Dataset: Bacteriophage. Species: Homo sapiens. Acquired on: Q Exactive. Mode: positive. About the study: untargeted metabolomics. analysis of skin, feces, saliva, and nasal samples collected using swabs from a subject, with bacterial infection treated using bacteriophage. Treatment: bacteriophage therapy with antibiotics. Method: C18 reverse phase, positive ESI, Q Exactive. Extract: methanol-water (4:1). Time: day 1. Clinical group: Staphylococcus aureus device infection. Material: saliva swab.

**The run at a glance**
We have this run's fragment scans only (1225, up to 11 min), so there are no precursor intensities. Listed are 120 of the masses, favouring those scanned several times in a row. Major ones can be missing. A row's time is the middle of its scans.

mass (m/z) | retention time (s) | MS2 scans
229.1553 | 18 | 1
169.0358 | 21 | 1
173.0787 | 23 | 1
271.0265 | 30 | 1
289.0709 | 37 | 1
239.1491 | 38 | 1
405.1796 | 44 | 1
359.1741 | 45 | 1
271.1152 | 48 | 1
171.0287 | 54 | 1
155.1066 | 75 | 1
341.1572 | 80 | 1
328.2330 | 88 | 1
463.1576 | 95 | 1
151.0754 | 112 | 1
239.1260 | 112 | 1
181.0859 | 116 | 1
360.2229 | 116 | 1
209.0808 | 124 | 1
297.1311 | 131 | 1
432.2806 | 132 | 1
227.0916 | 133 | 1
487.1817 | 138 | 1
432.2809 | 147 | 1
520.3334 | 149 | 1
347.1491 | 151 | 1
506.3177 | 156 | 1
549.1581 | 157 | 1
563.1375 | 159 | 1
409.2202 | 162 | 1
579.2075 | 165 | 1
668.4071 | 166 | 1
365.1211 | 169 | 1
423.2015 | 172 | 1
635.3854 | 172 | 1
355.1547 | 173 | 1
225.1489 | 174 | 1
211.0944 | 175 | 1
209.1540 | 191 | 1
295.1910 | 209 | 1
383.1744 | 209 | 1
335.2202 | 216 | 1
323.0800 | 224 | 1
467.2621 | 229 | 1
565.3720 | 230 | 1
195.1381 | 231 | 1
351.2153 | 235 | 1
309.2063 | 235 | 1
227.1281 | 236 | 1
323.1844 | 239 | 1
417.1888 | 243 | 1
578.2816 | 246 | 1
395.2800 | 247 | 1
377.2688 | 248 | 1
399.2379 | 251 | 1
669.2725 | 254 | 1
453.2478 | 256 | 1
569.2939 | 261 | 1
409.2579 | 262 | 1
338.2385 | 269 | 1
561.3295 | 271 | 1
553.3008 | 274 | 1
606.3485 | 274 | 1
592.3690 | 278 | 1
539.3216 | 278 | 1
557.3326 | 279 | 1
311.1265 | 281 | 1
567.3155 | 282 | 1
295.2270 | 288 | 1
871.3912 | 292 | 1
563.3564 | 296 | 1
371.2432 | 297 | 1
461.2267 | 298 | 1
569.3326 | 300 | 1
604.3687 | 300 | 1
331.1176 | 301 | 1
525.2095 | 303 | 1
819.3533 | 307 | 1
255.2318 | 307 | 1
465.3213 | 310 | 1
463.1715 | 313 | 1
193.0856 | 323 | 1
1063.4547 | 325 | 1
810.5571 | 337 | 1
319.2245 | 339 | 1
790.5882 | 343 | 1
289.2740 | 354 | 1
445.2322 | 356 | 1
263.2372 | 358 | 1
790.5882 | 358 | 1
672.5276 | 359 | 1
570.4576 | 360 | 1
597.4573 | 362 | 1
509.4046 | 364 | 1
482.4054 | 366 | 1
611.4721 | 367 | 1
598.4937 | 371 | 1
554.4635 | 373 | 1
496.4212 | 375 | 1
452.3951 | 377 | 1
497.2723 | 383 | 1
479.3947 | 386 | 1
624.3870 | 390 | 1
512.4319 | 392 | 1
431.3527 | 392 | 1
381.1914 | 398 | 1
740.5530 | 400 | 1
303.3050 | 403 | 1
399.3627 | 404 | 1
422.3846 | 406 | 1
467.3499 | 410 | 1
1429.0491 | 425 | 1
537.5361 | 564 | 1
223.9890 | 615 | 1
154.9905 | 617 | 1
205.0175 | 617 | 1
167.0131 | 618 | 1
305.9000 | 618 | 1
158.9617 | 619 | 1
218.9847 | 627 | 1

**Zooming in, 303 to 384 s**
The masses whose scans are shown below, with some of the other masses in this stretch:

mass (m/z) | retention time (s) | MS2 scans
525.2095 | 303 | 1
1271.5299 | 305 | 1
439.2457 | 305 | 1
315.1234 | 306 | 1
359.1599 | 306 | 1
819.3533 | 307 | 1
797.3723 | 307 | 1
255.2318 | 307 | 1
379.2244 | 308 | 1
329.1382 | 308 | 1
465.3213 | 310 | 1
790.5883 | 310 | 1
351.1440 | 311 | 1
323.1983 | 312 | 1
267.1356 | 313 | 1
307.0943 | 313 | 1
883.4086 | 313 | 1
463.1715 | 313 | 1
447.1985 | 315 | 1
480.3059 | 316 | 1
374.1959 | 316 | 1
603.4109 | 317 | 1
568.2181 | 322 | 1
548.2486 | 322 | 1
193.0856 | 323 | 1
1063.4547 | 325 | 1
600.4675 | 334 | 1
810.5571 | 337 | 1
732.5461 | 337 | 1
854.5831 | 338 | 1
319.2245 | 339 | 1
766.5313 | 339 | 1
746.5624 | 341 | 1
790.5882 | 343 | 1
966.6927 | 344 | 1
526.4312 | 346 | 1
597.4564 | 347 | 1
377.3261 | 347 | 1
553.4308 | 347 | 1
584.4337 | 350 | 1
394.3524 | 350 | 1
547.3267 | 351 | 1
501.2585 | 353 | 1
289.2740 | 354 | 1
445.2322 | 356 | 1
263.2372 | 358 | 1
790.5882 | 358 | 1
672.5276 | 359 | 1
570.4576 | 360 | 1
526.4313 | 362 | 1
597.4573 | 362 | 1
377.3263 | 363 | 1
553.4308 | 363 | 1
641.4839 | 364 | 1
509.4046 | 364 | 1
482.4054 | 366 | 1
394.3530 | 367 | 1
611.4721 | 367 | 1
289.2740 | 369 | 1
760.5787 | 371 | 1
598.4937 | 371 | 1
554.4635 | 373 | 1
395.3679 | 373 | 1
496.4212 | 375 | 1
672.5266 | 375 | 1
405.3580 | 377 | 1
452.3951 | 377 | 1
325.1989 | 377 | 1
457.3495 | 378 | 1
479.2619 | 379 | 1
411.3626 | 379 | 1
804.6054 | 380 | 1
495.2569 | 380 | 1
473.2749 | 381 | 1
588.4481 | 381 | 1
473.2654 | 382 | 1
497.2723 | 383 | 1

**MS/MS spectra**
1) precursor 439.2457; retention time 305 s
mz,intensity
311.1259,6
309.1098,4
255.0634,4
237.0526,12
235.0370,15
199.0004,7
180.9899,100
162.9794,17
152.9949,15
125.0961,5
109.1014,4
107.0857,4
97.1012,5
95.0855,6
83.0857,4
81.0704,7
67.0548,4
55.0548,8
C20H40O8P+; most likely C20H39O8P as [M+H]+. No structure assigned.
Peaks:
- m/z 55.0548 C4H7+
- m/z 81.0704 C6H9+
- m/z 95.0855 C7H11+
- m/z 97.1012 C7H13+
- m/z 107.0857 C8H11+
- m/z 109.1014 C8H13+
- m/z 125.0961 C8H13O+
- m/z 152.9949 C3H6O5P+
- m/z 162.9794 C4H4O5P+
- m/z 180.9899 C4H6O6P+
- m/z 199.0004 C4H8O7P+
- m/z 235.0370 C8H12O6P+
- m/z 237.0526 C8H14O6P+
- m/z 255.0634 C8H16O7P+
- m/z 311.1259 C12H24O7P+
Chance of each structure for C20H39O8P [M+H]+:
- CCCCOC(=O)C(CC(=O)OCCCCO)P(=O)(OCCCC)OCCCC (in silico) 12%
- CCCCOC(=O)C(CC(=O)OCC(O)CC)P(=O)(OCCCC)OCCCC (in silico) 3%
- other 85%

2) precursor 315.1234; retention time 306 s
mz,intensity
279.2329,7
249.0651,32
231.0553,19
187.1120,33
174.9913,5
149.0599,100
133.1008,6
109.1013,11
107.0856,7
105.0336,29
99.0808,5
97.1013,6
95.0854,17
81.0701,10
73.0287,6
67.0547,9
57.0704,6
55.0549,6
C18H19O5+; most likely C18H18O5 as [M+H]+. No structure assigned. This scan alone may not settle the call.
Peaks:
- m/z 55.0549 C4H7+
- m/z 57.0704 C4H9+
- m/z 67.0547 C5H7+
- m/z 73.0287 C3H5O2+
- m/z 81.0701 C6H9+
- m/z 95.0854 C7H11+
- m/z 97.1013 C7H13+
- m/z 99.0808 C6H11O+
- m/z 105.0336 C7H5O+
- m/z 107.0856 C8H11+
- m/z 109.1013 C8H13+
- m/z 133.1008 C10H13+
- m/z 149.0599 C9H9O2+
- m/z 187.1120 C13H15O+
Chance of each structure for C18H18O5 [M+H]+:
- Diethylene glycol dibenzoate, O=C(OCCOCCOC(=O)c1ccccc1)c1ccccc1 25%
- other 75%

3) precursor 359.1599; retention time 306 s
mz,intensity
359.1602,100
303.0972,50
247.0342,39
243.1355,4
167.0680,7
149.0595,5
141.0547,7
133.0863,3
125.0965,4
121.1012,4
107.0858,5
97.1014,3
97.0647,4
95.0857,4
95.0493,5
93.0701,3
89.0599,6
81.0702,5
Tentative composition C15H29NaO6P+. This scan alone may not settle the call.
Peaks:
- m/z 81.0702 C6H9+
- m/z 89.0599 C4H9O2+
- m/z 93.0701 C7H9+
- m/z 95.0493 C6H7O+
- m/z 95.0857 C7H11+
- m/z 97.0647 C6H9O+
- m/z 97.1014 C7H13+
- m/z 107.0858 C8H11+
- m/z 121.1012 C9H13+
- m/z 125.0965 C8H13O+
- m/z 133.0863 C6H13O3+
- m/z 141.0547 C7H9O3+
- m/z 149.0595 C9H9O2+
- m/z 167.0680 C7H12NaO3+
- m/z 247.0342 C7H13NaO6P+
- m/z 303.0972 C11H21NaO6P+ (loss of C4H8)
- m/z 359.1602 C15H29NaO6P+ (precursor)
Chance of each structure for C15H29O6P [M+Na]+:
- CC(C)(C)OP(=O)(CCCC(=O)OCC1CO1)OC(C)(C)C 17%
- CC(CC(=O)OCC1CO1)P(=O)(OC(C)(C)C)OC(C)(C)C 4%
- other 79%

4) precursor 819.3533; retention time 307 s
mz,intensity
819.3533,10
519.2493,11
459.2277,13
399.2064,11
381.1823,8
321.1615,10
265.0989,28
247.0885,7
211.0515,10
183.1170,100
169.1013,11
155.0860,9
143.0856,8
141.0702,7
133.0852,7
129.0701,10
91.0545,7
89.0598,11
By mass alone: 169.1013 C13H13+, 155.0860 C12H11+, 143.0856 C11H11+, 141.0702 C11H9+, 129.0701 C10H9+, 91.0545 C7H7+, 89.0598 C4H9O2+. Formula: undetermined. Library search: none.

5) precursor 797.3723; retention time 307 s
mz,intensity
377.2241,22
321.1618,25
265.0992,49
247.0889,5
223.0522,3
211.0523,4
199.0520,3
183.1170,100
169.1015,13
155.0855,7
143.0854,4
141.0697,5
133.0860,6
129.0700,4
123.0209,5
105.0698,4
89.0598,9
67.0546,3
By mass alone: 169.1015 C13H13+, 155.0855 C12H11+, 133.0860 C6H13O3+, 89.0598 C4H9O2+. Formula: undetermined. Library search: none.

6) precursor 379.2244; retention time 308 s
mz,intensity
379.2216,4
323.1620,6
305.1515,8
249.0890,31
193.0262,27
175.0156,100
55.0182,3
Tentative formulas, best first: C18H36O6P+, score 0.67; C23H32NaO3+, score 0.10. If right, neutral C18H35O6P, [M+H]+. Under C18H36O6P+: assigned product ions: 323.1620 C14H28O6P+, 305.1515 C14H26O5P+, 249.0890 C10H18O5P+, 193.0262 C6H10O5P+, 175.0156 C6H8O4P+. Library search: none.

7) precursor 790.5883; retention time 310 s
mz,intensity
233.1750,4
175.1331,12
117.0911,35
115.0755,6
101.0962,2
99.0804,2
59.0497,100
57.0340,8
Likely CC(O)COC(C)COC(C)COC(C)COC(C)COC(C)COC(C)COC(C)COC(C)COC(C)COC(C)COC(C)COC(C)CO (C39H80O14, [M+NH4]+). Class: Organooxygen compounds.
Peaks:
- m/z 57.0340 C3H5O+
- m/z 59.0497 C3H7O+
- m/z 115.0755 C6H11O2+
- m/z 117.0911 C6H13O2+
- m/z 175.1331 C9H19O3+
- m/z 233.1750 C12H25O4+
Chance of each structure for C39H80O14 [M+NH4]+:
- CC(O)COC(C)COC(C)COC(C)COC(C)COC(C)COC(C)COC(C)COC(C)COC(C)COC(C)COC(C)COC(C)CO 77%
- other 23%

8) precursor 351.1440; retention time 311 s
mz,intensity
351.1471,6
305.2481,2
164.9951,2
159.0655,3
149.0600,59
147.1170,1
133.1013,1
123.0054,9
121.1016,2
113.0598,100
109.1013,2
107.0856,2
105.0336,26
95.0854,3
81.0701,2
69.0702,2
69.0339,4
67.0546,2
C18H23O7+; most likely C18H22O7 as [M+H]+. No structure assigned. Class: Benzene and substituted derivatives.
Peaks:
- m/z 105.0336 C7H5O+
- m/z 113.0598 C6H9O2+
- m/z 149.0600 C9H9O2+
- m/z 351.1471 C18H23O7+ (precursor)
Chance of each structure for C18H22O7 [M+H]+:
- C=C(C)C(=O)OCCOC(=O)CCOCCOC(=O)c1ccccc1 (in silico) 11%
- C=C(C)C(=O)OCCOCCOCCOC(=O)C(=O)c1ccccc1 7%
- other 82%

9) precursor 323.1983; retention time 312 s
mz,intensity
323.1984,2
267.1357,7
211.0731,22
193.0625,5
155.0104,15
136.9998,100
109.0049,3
Likely butyl 3-dibutoxyphosphorylpropanoate, CCCCOC(=O)CCP(=O)(OCCCC)OCCCC (C15H31O5P, [M+H]+).
Peaks:
- m/z 136.9998 C3H6O4P+
- m/z 155.0104 C3H8O5P+
- m/z 193.0625 C7H14O4P+
- m/z 211.0731 C7H16O5P+
- m/z 267.1357 C11H24O5P+ (loss of C4H8)
- m/z 323.1984 C15H32O5P+ (precursor)
Chance of each structure for C15H31O5P [M+H]+:
- butyl 3-dibutoxyphosphorylpropanoate, CCCCOC(=O)CCP(=O)(OCCCC)OCCCC 73%
- other 27%

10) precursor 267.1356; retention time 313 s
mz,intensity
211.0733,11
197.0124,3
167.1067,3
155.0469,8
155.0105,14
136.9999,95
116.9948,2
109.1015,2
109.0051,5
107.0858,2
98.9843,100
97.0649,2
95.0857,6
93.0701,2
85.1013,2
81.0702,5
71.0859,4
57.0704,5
C11H24O5P+; most likely C11H23O5P as [M+H]+. No structure assigned. Class: Organic phosphonic acids and derivatives.
Peaks:
- m/z 57.0704 C4H9+
- m/z 71.0859 C5H11+
- m/z 81.0702 C6H9+
- m/z 95.0857 C7H11+
- m/z 98.9843 H4O4P+
- m/z 109.0051 C2H6O3P+
- m/z 136.9999 C3H6O4P+
- m/z 155.0105 C3H8O5P+
- m/z 155.0469 C4H12O4P+
- m/z 211.0733 C7H16O5P+ (loss of C4H8)

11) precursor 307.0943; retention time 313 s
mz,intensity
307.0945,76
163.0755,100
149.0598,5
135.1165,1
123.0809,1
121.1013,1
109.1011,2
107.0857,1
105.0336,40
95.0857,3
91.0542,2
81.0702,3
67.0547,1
C17H16NaO4+; most likely C17H16O4 as [M+Na]+. No structure assigned.
Peaks:
- m/z 105.0336 C7H5O+
- m/z 149.0598 C9H9O2+
- m/z 163.0755 C10H11O2+
- m/z 307.0945 C17H16NaO4+ (precursor)
Chance of each structure for C17H16O4 [M+Na]+:
- CC(COC(=O)c1ccccc1)OC(=O)c1ccccc1 47%
- 3-benzoyloxypropyl benzoate, O=C(OCCCOC(=O)c1ccccc1)c1ccccc1 14%
- other 39%

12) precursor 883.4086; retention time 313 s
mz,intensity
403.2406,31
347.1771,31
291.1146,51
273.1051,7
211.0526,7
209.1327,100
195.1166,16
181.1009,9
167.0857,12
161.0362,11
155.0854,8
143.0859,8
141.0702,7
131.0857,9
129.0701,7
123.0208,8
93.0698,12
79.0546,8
By mass alone: 155.0854 C12H11+, 143.0859 C11H11+, 141.0702 C11H9+, 131.0857 C10H11+, 129.0701 C10H9+, 93.0698 C7H9+, 79.0546 C6H7+. Formula: undetermined. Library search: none.

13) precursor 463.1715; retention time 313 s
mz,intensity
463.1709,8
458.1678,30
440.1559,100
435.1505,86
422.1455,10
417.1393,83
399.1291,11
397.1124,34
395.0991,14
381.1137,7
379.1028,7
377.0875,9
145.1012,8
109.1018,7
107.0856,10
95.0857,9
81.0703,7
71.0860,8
By mass alone: 145.1012 C11H13+, 109.1018 C8H13+, 107.0856 C8H11+, 95.0857 C7H11+, 81.0703 C6H9+, 71.0860 C5H11+. Formula: undetermined. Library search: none.

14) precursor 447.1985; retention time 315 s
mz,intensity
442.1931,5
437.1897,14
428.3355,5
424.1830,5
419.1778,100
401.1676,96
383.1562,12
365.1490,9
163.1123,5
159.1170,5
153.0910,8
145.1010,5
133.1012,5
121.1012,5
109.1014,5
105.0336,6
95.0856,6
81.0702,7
By mass alone: 163.1123 C11H15O+, 159.1170 C12H15+, 145.1010 C11H13+, 109.1014 C8H13+, 95.0856 C7H11+, 81.0702 C6H9+. Formula: undetermined. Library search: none.

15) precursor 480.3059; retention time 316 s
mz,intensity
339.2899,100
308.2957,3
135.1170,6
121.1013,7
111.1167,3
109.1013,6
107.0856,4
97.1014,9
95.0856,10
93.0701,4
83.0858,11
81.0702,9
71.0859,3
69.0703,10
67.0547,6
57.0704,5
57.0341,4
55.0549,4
By mass alone: 135.1170 C10H15+, 121.1013 C9H13+, 109.1013 C8H13+, 97.1014 C7H13+, 95.0856 C7H11+, 83.0858 C6H11+, 81.0702 C6H9+, 69.0703 C5H9+, 67.0547 C5H7+. Formula: undetermined. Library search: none.

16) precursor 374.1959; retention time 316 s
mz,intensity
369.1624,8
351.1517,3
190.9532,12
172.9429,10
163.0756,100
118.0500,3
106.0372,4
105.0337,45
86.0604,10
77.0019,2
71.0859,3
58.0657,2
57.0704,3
Tentative composition C21H28NO5+.
Peaks:
- m/z 105.0337 C7H5O+
- m/z 163.0756 C10H11O2+

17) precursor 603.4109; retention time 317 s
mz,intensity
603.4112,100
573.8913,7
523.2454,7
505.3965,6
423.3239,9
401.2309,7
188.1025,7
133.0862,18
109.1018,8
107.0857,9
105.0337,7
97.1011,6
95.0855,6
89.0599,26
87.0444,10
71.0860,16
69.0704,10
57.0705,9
Tentative composition C32H59O10+. Another ion of the same compound would help confirm this.
Peaks:
- m/z 57.0705 C4H9+
- m/z 69.0704 C5H9+
- m/z 71.0860 C5H11+
- m/z 87.0444 C4H7O2+
- m/z 89.0599 C4H9O2+
- m/z 95.0855 C7H11+
- m/z 97.1011 C7H13+
- m/z 105.0337 C7H5O+
- m/z 107.0857 C8H11+
- m/z 109.1018 C8H13+
- m/z 133.0862 C6H13O3+
- m/z 603.4112 C32H59O10+ (precursor)

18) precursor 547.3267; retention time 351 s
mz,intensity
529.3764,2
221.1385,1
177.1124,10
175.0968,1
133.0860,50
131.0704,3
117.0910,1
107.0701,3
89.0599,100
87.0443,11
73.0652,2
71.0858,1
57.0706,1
Formula only (level 4): ion C31H47O8+; adduct uncertain.
Peaks:
- m/z 87.0443 C4H7O2+

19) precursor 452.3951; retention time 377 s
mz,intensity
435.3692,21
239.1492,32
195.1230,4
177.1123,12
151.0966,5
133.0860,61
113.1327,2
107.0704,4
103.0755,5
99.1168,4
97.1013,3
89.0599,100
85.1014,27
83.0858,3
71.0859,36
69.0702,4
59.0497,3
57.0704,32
[M+NH4]+ of C24H50O6; a weak lead is CCCCCCCCCCCCCCOCCOCCOCCOCCOCCO or something close to it. Class: Organooxygen compounds.
Peaks:
- m/z 57.0704 C4H9+
- m/z 71.0859 C5H11+
- m/z 85.1014 C6H13+
- m/z 103.0755 C5H11O2+
- m/z 151.0966 C6H15O4+
- m/z 195.1230 C8H19O5+
- m/z 239.1492 C10H23O6+
- m/z 435.3692 C24H51O6+ (loss of NH3)

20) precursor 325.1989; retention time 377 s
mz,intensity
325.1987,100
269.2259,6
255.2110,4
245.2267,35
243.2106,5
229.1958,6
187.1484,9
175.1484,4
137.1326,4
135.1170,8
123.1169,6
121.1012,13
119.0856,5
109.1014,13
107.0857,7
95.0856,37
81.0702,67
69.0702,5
By mass alone: 137.1326 C10H17+, 135.1170 C10H15+, 123.1169 C9H15+, 121.1012 C9H13+, 119.0856 C9H11+, 109.1014 C8H13+, 107.0857 C8H11+, 95.0856 C7H11+, 81.0702 C6H9+, 69.0702 C5H9+. Tentative formulas, best first: C22H29S+, score 0.28. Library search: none.

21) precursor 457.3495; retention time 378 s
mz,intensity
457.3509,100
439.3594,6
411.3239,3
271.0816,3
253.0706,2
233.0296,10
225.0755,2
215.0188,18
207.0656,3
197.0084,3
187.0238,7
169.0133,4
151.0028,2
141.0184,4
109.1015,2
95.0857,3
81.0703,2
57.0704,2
Elutes with scan 19, and the two masses fit one molecule, C24H50O6, as [M+NH4]+ there and [M+Na]+ here. That would make the ion C24H50NaO6+.

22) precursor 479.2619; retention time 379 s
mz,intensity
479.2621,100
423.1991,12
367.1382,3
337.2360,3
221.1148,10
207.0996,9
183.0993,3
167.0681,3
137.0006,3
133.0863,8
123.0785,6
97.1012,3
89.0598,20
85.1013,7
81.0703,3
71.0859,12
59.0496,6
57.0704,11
Mass differences fit C4H8 to 423.1991. By mass alone: 133.0863 C6H13O3+, 97.1012 C7H13+, 89.0598 C4H9O2+, 85.1013 C6H13+, 81.0703 C6H9+, 71.0859 C5H11+, 59.0496 C3H7O+, 57.0704 C4H9+. Tentative formulas, best first: C24H40NaO8+, score 0.31. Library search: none.

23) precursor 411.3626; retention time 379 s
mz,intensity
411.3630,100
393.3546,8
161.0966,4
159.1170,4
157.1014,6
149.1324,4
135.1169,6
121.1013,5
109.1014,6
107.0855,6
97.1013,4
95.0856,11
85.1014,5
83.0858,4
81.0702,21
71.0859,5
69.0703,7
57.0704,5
C29H47O+; most likely C29H46O as [M+H]+. No structure assigned. Class: Steroids and steroid derivatives.
Peaks:
- m/z 57.0704 C4H9+
- m/z 69.0703 C5H9+
- m/z 71.0859 C5H11+
- m/z 81.0702 C6H9+
- m/z 83.0858 C6H11+
- m/z 85.1014 C6H13+
- m/z 95.0856 C7H11+
- m/z 97.1013 C7H13+
- m/z 107.0855 C8H11+
- m/z 109.1014 C8H13+
- m/z 121.1013 C9H13+
- m/z 135.1169 C10H15+
- m/z 149.1324 C11H17+
- m/z 157.1014 C12H13+
- m/z 159.1170 C12H15+
- m/z 161.0966 C11H13O+
- m/z 411.3630 C29H47O+ (precursor)
Chance of each structure:
- Stigmasta-3,5-dien-7-one, CCC(CCC(C)C1CCC2C3C(=O)C=C4C=CCCC4(C)C3CCC12C)C(C)C as [M+H]+ 22%
- CCC(CCC(C)C1CCC2C3C(=O)C=C4CC(O)CCC4(C)C3CCC12C)C(C)C as [M+H-H2O]+ 6%
- Stigmasta-4,6-dien-3-one, CCC(CCC(C)C1CCC2C3C=CC4=CC(=O)CCC4(C)C3CCC12C)C(C)C as [M+H]+ 4%
- other 68%

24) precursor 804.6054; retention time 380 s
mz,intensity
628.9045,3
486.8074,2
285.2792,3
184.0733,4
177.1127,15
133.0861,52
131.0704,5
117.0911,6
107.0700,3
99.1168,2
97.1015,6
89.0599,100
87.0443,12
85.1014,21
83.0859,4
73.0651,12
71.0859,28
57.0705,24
[M+NH4]+ of C40H82O14; a weak lead is CCCCCCCCCCCCCCOCCOCCOCCOCCOCCOCCOCCOCCOCCOCCOCCOCCOCCO or something close to it. Class: Organooxygen compounds.
Peaks:
- m/z 57.0705 C4H9+
- m/z 71.0859 C5H11+
- m/z 73.0651 C4H9O+
- m/z 83.0859 C6H11+
- m/z 85.1014 C6H13+
- m/z 87.0443 C4H7O2+
- m/z 89.0599 C4H9O2+
- m/z 97.1015 C7H13+
- m/z 117.0911 C6H13O2+
- m/z 131.0704 C6H11O3+
- m/z 133.0861 C6H13O3+
- m/z 177.1127 C8H17O4+

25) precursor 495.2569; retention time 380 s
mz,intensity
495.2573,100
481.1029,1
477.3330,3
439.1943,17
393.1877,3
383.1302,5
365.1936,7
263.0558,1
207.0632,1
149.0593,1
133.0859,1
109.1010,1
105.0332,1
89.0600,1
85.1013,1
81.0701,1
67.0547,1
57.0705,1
C24H40NaO9+; most likely C24H40O9 as [M+Na]+. No structure assigned. Another ion of the same compound would help confirm this.
Peaks:
- m/z 57.0705 C4H9+
- m/z 67.0547 C5H7+
- m/z 81.0701 C6H9+
- m/z 85.1013 C6H13+
- m/z 89.0600 C4H9O2+
- m/z 109.1010 C8H13+
- m/z 133.0859 C6H13O3+
- m/z 149.0593 C9H9O2+
- m/z 207.0632 C9H12NaO4+
- m/z 263.0558 C13H11O6+
- m/z 365.1936 C18H30NaO6+
- m/z 393.1877 C19H30NaO7+
- m/z 439.1943 C20H32NaO9+ (loss of C4H8)
- m/z 495.2573 C24H40NaO9+ (precursor)

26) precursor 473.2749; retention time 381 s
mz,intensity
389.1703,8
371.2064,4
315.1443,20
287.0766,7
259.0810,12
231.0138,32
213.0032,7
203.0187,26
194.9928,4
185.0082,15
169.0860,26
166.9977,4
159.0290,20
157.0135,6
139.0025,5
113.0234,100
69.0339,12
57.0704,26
Elutes with scan 25, and together they fit one molecule, C24H40O9, as [M+Na]+ there and [M+H]+ here. That would make the ion C24H41O9+.
Peaks:
- m/z 57.0704 C4H9+
- m/z 69.0339 C4H5O+
- m/z 113.0234 C5H5O3+
- m/z 157.0135 C6H5O5+
- m/z 159.0290 C6H7O5+
- m/z 169.0860 C9H13O3+
- m/z 185.0082 C7H5O6+
- m/z 203.0187 C7H7O7+
- m/z 213.0032 C8H5O7+
- m/z 231.0138 C8H7O8+
- m/z 259.0810 C11H15O7+
- m/z 287.0766 C12H15O8+
- m/z 315.1443 C15H23O7+
Chance of each structure for C24H40O9 [M+H]+:
- tetrabutyl oxolane-2,3,4,5-tetracarboxylate, CCCCOC(=O)C1OC(C(=O)OCCCC)C(C(=O)OCCCC)C1C(=O)OCCCC 15%
- tetrakis(2-methylpropyl) oxolane-2,3,4,5-tetracarboxylate, CC(C)COC(=O)C1OC(C(=O)OCC(C)C)C(C(=O)OCC(C)C)C1C(=O)OCC(C)C 13%
- other 72%

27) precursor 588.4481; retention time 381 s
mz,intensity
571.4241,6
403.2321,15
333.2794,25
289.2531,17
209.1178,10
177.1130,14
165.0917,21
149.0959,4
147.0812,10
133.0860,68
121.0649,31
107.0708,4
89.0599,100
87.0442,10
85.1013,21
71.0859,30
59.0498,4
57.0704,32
[M+NH4]+ of C32H58O8; a weak lead is CCCCCCCCCCCCc1ccc(OCCOCCOCCOCCOCCOCCOCCO)cc1 or something close to it.
Peaks:
- m/z 57.0704 C4H9+
- m/z 59.0498 C3H7O+
- m/z 71.0859 C5H11+
- m/z 85.1013 C6H13+
- m/z 87.0442 C4H7O2+
- m/z 107.0708 C4H11O3+
- m/z 121.0649 C8H9O+
- m/z 147.0812 C10H11O+
- m/z 149.0959 C10H13O+
- m/z 165.0917 C10H13O2+
- m/z 209.1178 C12H17O3+
- m/z 289.2531 C20H33O+
- m/z 403.2321 C20H35O8+
Chance of each structure for C32H58O8 [M+NH4]+:
- CCCCCCCCCCCCc1ccc(OCCOCCOCCOCCOCCOCCOCCO)cc1 9%
- CCCCCCCCCCC(C)c1ccc(OCCOCCOCCOCCOCCOCCOCCO)cc1 (in silico) 3%
- other 88%

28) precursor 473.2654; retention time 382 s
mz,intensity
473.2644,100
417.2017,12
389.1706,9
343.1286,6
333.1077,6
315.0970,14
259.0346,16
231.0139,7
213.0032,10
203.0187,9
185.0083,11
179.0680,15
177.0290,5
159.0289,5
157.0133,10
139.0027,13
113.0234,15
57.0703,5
C22H43NaO7P+; most likely C22H43O7P as [M+Na]+. No structure assigned.
Peaks:
- m/z 57.0703 C4H9+
- m/z 113.0234 C5H5O3+
- m/z 177.0290 C4H11NaO4P+
- m/z 179.0680 C8H12NaO3+
- m/z 259.0346 C8H13NaO6P+
- m/z 315.0970 C12H21NaO6P+
- m/z 333.1077 C12H23NaO7P+
- m/z 343.1286 C14H25NaO6P+
- m/z 389.1706 C16H31NaO7P+ (loss of C6H12)
- m/z 417.2017 C18H35NaO7P+ (loss of C4H8)
- m/z 473.2644 C22H43NaO7P+ (precursor)

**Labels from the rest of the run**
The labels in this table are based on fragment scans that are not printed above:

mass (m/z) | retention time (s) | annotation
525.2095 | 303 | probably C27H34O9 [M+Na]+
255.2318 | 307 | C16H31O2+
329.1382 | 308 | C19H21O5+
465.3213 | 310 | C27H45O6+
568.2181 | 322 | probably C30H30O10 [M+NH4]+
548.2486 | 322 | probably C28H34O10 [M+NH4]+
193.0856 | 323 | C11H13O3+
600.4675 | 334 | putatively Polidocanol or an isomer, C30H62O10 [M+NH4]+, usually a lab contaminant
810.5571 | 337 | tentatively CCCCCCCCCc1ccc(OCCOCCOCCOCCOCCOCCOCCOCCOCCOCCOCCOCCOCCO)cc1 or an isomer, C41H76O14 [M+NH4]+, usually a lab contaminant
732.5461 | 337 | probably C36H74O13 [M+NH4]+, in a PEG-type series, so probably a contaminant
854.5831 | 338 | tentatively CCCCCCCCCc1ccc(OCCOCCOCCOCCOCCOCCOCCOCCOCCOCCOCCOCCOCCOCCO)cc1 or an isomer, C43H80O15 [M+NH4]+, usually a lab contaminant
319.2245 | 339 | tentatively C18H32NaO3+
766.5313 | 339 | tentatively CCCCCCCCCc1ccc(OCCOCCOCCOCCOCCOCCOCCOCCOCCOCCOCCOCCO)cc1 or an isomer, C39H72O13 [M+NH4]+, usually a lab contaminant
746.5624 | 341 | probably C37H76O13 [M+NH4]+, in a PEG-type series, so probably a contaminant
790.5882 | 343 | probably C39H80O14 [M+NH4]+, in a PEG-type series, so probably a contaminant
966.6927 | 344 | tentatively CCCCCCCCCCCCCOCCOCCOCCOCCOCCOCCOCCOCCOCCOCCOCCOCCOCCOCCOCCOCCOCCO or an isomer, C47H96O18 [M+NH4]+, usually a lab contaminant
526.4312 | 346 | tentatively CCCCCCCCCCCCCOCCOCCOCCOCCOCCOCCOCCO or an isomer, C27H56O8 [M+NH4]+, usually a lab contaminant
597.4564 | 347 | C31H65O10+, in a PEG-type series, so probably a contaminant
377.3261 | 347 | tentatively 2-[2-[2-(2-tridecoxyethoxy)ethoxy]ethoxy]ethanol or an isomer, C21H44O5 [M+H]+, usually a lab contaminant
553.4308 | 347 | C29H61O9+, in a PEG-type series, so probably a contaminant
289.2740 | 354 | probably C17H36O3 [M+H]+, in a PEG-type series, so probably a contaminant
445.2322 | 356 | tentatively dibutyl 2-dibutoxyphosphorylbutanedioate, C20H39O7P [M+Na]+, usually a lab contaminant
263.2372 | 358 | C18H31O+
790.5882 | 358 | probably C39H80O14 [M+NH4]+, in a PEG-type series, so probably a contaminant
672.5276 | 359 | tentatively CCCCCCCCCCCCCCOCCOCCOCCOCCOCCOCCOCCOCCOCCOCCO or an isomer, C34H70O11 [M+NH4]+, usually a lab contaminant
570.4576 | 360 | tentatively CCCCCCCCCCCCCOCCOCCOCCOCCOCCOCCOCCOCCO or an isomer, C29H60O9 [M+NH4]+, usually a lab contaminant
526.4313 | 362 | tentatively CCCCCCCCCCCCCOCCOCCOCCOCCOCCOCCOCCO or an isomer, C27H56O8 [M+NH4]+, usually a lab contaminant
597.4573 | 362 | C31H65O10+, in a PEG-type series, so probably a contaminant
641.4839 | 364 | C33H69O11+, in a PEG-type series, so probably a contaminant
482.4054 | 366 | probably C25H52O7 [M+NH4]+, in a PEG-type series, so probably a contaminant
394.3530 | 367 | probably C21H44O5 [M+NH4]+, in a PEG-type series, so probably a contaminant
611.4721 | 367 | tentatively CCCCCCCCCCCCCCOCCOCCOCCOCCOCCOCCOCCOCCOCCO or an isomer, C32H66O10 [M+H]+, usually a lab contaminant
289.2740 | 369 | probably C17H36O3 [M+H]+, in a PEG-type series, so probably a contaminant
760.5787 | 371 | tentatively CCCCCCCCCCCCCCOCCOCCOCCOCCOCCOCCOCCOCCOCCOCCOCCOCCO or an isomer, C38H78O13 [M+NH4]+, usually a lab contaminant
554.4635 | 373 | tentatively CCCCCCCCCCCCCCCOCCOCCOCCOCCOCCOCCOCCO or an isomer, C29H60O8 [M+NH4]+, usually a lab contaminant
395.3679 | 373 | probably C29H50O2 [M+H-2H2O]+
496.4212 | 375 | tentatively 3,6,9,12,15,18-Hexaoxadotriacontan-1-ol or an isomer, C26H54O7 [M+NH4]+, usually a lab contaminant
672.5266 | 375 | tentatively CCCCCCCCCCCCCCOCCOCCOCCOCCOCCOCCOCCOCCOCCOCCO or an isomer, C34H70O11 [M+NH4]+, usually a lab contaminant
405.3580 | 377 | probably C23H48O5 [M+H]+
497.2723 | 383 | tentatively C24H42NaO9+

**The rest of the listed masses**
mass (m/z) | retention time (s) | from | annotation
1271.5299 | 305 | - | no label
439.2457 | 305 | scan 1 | probably C20H39O8P [M+H]+
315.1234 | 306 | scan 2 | probably C18H18O5 [M+H]+
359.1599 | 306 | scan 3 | tentatively C15H29NaO6P+
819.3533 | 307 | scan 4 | no label
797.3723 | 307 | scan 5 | no label
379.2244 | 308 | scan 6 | no label
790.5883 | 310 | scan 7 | likely CC(O)COC(C)COC(C)COC(C)COC(C)COC(C)COC(C)COC(C)COC(C)COC(C)COC(C)COC(C)COC(C)CO, C39H80O14 [M+NH4]+, usually a lab contaminant
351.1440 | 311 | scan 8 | probably C18H22O7 [M+H]+
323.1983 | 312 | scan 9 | likely butyl 3-dibutoxyphosphorylpropanoate, C15H31O5P [M+H]+, usually a lab contaminant
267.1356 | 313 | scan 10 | probably C11H23O5P [M+H]+
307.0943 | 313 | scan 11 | probably C17H16O4 [M+Na]+
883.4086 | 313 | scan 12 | no label
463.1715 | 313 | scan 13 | no label
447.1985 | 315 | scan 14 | no label
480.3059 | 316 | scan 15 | no label
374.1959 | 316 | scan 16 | tentatively C21H28NO5+
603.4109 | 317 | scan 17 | tentatively C32H59O10+
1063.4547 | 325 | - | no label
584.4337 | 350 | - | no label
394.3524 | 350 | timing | probably [M+NH4]+ of the molecule that gives 377.3261 (C21H44O5), usually a lab contaminant
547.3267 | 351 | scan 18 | C31H47O8+
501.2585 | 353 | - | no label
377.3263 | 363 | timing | probably [M+H]+ of the molecule that gives 394.3530 (C21H44O5), in a PEG-type series, so probably a contaminant
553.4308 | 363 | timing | probably [M+H]+ of the molecule that gives 570.4576 (tentatively CCCCCCCCCCCCCOCCOCCOCCOCCOCCOCCOCCOCCO or an isomer), usually a lab contaminant
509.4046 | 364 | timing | probably [M+H]+ of the molecule that gives 526.4313 (tentatively CCCCCCCCCCCCCOCCOCCOCCOCCOCCOCCOCCO or an isomer), usually a lab contaminant
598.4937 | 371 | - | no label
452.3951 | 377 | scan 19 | tentatively CCCCCCCCCCCCCCOCCOCCOCCOCCOCCO or an isomer, C24H50O6 [M+NH4]+, usually a lab contaminant
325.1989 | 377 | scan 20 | no label
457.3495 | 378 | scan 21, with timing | probably [M+Na]+ of the molecule that gives 452.3951 (tentatively CCCCCCCCCCCCCCOCCOCCOCCOCCOCCO or an isomer), usually a lab contaminant
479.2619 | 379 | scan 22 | no label
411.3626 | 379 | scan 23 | probably C29H46O [M+H]+
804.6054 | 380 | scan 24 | tentatively CCCCCCCCCCCCCCOCCOCCOCCOCCOCCOCCOCCOCCOCCOCCOCCOCCOCCO or an isomer, C40H82O14 [M+NH4]+, usually a lab contaminant
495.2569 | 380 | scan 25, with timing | probably [M+Na]+ of the molecule that gives 473.2749 (C24H40O9)
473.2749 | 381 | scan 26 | probably C24H40O9 [M+H]+
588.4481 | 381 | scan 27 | tentatively CCCCCCCCCCCCc1ccc(OCCOCCOCCOCCOCCOCCOCCO)cc1 or an isomer, C32H58O8 [M+NH4]+, usually a lab contaminant
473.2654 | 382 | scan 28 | probably C22H43O7P [M+Na]+

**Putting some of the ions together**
- At 347 s, 2 masses probably come from one molecule, tentatively 2-[2-[2-(2-tridecoxyethoxy)ethoxy]ethoxy]ethanol or an isomer (C21H44O5), usually a lab contaminant: 377.3261 [M+H]+ and 394.3524 [M+NH4]+.
- At 360 s, 2 masses probably come from one molecule, tentatively CCCCCCCCCCCCCOCCOCCOCCOCCOCCOCCOCCOCCO or an isomer (C29H60O9), usually a lab contaminant: 570.4576 [M+NH4]+ and 553.4308 [M+H]+.
- At 362 s, 2 masses probably come from one molecule, tentatively CCCCCCCCCCCCCOCCOCCOCCOCCOCCOCCOCCO or an isomer (C27H56O8), usually a lab contaminant: 526.4313 [M+NH4]+ and 509.4046 [M+H]+.
- At 367 s, 2 masses probably come from one molecule, C21H44O5, in a PEG-type series, so probably a contaminant: 394.3530 [M+NH4]+ and 377.3263 [M+H]+.
- At 377 s, 2 masses probably come from one molecule, tentatively CCCCCCCCCCCCCCOCCOCCOCCOCCOCCO or an isomer (C24H50O6), usually a lab contaminant: 452.3951 [M+NH4]+ and 457.3495 [M+Na]+.
- At 381 s, 2 masses probably come from one molecule, C24H40O9: 473.2749 [M+H]+ and 495.2569 [M+Na]+.